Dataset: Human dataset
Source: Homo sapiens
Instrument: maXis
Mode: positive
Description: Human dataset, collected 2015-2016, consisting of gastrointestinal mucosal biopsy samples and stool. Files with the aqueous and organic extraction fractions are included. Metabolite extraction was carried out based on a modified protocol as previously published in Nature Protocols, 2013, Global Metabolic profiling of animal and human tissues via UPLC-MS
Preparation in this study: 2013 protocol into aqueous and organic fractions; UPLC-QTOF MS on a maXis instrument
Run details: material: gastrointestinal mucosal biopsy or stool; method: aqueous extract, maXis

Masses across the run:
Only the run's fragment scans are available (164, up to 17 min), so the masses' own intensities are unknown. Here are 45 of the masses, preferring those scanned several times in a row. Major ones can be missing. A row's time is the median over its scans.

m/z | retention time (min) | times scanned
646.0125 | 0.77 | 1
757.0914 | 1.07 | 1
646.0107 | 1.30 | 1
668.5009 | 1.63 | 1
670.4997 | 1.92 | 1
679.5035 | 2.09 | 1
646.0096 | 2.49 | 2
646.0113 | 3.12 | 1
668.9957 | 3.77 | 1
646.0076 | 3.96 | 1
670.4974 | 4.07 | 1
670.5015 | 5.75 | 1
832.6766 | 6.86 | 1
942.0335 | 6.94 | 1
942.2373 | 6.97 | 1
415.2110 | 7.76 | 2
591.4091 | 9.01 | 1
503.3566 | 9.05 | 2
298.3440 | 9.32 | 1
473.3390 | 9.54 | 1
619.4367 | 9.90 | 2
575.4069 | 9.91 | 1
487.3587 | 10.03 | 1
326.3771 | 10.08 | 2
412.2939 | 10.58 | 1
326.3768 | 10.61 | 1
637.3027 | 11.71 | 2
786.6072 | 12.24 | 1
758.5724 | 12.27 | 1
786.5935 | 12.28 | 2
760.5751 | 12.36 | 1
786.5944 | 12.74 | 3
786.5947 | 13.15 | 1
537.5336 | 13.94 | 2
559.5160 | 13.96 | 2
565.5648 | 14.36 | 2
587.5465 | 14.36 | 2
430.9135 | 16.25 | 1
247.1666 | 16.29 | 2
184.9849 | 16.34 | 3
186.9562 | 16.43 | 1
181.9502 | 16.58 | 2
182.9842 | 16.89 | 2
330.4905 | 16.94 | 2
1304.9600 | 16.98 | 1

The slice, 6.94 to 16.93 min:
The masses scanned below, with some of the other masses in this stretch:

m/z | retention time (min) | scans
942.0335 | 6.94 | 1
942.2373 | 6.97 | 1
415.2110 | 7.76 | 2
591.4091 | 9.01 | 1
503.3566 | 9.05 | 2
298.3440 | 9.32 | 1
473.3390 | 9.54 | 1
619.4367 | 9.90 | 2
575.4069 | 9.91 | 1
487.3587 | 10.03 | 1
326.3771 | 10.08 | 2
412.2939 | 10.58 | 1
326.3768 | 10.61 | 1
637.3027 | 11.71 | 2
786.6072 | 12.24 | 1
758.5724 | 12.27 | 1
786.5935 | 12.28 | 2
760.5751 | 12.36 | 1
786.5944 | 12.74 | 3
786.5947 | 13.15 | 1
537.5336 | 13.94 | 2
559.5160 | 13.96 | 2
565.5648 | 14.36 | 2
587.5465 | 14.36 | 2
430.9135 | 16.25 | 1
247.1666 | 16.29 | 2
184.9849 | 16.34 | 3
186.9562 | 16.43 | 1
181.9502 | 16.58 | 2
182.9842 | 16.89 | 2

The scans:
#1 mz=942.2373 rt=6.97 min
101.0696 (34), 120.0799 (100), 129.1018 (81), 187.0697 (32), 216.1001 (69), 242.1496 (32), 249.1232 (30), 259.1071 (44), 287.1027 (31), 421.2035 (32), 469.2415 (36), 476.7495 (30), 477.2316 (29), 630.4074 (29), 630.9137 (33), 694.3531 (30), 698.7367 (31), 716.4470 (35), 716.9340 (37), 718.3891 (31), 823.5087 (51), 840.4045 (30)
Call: Not annotated.

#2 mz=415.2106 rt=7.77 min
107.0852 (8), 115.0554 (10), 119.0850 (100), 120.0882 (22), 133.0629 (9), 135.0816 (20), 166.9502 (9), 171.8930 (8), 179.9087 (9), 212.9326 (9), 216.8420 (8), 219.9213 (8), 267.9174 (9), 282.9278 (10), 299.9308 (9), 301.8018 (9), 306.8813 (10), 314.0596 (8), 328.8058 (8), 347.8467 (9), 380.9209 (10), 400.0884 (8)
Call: Likely formula C24H30O6 ([M+H]+, ion C24H31O6+). Confidence 0.70.
Fragment ions:
m/z 107.0852 C8H11+
m/z 119.0850 C9H11+

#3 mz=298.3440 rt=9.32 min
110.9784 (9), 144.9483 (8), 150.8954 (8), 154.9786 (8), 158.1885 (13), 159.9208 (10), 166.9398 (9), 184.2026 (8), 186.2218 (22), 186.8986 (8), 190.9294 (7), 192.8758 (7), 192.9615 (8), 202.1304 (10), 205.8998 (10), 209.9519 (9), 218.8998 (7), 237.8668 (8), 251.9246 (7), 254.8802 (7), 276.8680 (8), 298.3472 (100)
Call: The ion is C20H44N+. This scan alone may not settle the call.

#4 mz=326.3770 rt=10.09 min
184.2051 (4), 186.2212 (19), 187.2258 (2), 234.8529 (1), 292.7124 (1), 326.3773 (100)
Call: Tentatively Didecyl-dimethylammonium, CCCCCCCCCC[N+](C)(C)CCCCCCCCCC or a related isomer (C22H48N, [M]+). This scan alone may not settle the call. Confidence 0.54.
Fragment ions:
m/z 184.2051 C12H26N+
m/z 186.2212 C12H28N+
m/z 326.3773 C22H48N+ precursor

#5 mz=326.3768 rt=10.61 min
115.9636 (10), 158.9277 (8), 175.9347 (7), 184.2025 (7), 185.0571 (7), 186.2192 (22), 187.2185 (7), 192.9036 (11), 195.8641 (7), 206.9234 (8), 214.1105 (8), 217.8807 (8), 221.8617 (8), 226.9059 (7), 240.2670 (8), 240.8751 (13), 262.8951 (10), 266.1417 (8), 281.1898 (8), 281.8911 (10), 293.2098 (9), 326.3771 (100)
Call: Ion formula probably C22H48N+.

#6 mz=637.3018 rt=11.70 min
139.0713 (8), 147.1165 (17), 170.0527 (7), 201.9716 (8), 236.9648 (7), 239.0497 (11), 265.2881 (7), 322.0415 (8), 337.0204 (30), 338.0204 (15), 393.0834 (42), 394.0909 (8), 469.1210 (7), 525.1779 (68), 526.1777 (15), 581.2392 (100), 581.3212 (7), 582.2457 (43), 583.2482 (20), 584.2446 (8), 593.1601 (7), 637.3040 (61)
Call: Ion formula probably C33H51O8P2+. Confidence 0.58.
Ranked candidates for C33H50O8P2 [M+H]+:
CC(C)(C)c1ccc(OP2(=O)OCC3(CO2)COP(=O)(Oc2ccc(C(C)(C)C)cc2C(C)(C)C)OC3)c(C(C)(C)C)c1, p=47%
none of these, p=53%
Fragment ions:
m/z 147.1165 C11H15+
m/z 265.2881 C19H37+
m/z 393.0834 C15H23O8P2+
m/z 525.1779 C25H35O8P2+
m/z 581.2392 C29H43O8P2+
m/z 637.3040 C33H51O8P2+ precursor

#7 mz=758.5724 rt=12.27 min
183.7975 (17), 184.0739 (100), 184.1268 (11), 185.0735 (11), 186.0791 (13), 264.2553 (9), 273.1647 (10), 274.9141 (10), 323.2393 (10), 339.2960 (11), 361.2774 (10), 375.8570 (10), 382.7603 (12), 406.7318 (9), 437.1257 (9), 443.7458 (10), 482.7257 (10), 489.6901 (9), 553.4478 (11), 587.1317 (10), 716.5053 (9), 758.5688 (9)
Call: Likely formula C42H80NO8P ([M+H]+, ion C42H81NO8P+). This scan alone may not settle the call. Confidence 0.82.
Fragment ions:
m/z 273.1647 C21H21+
m/z 758.5688 C42H81NO8P+ precursor

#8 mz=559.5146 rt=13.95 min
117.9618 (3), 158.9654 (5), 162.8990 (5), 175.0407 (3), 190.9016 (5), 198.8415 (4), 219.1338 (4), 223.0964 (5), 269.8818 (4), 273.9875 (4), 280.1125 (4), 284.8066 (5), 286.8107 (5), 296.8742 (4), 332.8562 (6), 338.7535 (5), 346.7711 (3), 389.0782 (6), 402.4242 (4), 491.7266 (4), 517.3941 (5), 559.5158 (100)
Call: The ion is C34H68N2NaO2+. Another ion of the same compound would help confirm this.

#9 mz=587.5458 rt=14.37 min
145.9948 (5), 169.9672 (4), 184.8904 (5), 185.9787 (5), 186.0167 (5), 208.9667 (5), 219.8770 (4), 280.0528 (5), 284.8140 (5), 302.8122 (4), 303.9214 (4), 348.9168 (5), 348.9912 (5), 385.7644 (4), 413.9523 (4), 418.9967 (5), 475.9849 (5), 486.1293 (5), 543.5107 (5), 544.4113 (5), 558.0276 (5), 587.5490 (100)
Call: Ion formula probably C36H72N2NaO2+. Another ion of the same compound would help confirm this.

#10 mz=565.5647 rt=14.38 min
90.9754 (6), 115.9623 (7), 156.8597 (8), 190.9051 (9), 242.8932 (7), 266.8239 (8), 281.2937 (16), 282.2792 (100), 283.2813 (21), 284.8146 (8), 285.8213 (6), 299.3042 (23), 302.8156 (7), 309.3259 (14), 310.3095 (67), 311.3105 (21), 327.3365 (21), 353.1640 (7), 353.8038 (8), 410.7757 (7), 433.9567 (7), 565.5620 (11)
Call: Likely N-[2-(hexadecanoylamino)ethyl]octadecanamide, CCCCCCCCCCCCCCCCCC(=O)NCCNC(=O)CCCCCCCCCCCCCCC or a close isomer (C36H72N2O2, [M+H]+). This scan alone may not settle the call. Confidence 0.73.
Fragment ions:
m/z 281.2937 C18H37N2+
m/z 282.2792 C18H36NO+
m/z 299.3042 C18H39N2O+
m/z 309.3259 C20H41N2+
m/z 310.3095 C20H40NO+
m/z 327.3365 C20H43N2O+
m/z 565.5620 C36H73N2O2+ precursor

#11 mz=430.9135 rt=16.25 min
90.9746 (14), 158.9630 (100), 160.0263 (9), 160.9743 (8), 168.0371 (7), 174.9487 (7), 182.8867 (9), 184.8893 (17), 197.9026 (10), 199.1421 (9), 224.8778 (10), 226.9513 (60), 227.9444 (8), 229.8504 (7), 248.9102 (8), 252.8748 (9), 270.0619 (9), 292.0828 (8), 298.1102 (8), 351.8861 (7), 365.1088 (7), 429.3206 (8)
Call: Likely salt cluster ion. This scan alone may not settle the call. Confidence 0.78.

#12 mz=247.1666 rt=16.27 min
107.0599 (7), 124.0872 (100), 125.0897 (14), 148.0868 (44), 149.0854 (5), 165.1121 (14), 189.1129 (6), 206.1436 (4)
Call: Ion formula probably C12H19N6+. Confidence 0.74.
Fragment ions:
m/z 107.0599 C6H7N2+
m/z 124.0872 C6H10N3+
m/z 148.0868 C8H10N3+
m/z 165.1121 C8H13N4+
m/z 189.1129 C10H13N4+

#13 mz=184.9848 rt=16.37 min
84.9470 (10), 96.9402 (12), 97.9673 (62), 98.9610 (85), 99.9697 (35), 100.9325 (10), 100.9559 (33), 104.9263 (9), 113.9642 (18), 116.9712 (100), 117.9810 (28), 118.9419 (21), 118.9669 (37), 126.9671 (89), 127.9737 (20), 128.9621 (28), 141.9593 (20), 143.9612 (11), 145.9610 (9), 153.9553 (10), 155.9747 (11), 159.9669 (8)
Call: Likely inorganic or metal-containing ion. Confidence 0.80.

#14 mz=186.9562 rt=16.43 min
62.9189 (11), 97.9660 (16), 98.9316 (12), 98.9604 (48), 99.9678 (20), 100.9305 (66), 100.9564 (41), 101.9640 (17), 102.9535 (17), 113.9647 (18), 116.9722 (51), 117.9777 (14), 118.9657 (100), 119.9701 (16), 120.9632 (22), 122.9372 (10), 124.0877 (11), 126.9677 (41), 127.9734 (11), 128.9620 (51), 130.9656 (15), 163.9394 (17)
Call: Likely inorganic or metal-containing ion. This scan alone may not settle the call. Confidence 0.78.

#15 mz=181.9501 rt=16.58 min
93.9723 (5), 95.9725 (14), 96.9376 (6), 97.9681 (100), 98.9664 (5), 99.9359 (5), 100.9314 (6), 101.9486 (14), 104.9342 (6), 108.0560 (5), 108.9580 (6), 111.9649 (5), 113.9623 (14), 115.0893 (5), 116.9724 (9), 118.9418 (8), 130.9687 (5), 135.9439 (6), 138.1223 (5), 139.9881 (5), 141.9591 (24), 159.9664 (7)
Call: Likely inorganic or metal-containing ion. Confidence 0.80.

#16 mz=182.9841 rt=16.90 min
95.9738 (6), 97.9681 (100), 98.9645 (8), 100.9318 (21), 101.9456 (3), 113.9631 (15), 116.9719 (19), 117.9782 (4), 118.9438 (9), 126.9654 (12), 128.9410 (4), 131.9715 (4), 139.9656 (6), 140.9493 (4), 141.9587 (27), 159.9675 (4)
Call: Likely inorganic or metal-containing ion. Confidence 0.80.

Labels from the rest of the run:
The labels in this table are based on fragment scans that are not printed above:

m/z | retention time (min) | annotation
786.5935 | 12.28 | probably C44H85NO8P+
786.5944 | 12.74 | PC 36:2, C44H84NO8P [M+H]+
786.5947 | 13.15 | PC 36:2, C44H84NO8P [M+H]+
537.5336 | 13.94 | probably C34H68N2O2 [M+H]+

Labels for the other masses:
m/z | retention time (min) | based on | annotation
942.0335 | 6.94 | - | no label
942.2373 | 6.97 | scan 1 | no label
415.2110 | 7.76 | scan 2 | probably C24H30O6 [M+H]+
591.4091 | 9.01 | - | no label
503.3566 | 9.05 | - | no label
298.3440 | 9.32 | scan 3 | probably C20H44N+
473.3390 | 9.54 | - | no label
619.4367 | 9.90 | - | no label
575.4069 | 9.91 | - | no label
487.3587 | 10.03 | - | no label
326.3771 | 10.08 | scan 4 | tentatively Didecyl-dimethylammonium or an isomer, C22H48N [M]+, usually a lab contaminant
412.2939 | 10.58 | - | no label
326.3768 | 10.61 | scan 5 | tentatively C22H48N+
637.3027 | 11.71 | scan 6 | tentatively C33H51O8P2+
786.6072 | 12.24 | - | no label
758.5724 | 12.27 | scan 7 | probably C42H80NO8P [M+H]+
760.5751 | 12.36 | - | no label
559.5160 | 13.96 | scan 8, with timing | probably [M+Na]+ of the molecule that gives 537.5336 (C34H68N2O2)
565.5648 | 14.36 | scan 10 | likely N-[2-(hexadecanoylamino)ethyl]octadecanamide or an isomer, C36H72N2O2 [M+H]+, usually a lab contaminant
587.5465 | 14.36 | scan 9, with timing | probably [M+Na]+ of the molecule that gives 565.5648 (likely N-[2-(hexadecanoylamino)ethyl]octadecanamide or an isomer), usually a lab contaminant
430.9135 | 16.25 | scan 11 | probably a salt cluster ion
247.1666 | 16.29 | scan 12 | tentatively C12H19N6+
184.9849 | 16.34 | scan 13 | probably an inorganic or metal-containing ion
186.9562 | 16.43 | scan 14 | probably an inorganic or metal-containing ion
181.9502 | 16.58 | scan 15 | probably an inorganic or metal-containing ion
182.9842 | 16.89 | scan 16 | probably an inorganic or metal-containing ion

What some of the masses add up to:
- At 13.94 min, 2 masses probably come from one molecule, C34H68N2O2: 537.5336 [M+H]+ and 559.5160 [M+Na]+.
- At 14.36 min, 2 masses probably come from one molecule, likely N-[2-(hexadecanoylamino)ethyl]octadecanamide or an isomer (C36H72N2O2), usually a lab contaminant: 565.5648 [M+H]+ and 587.5465 [M+Na]+.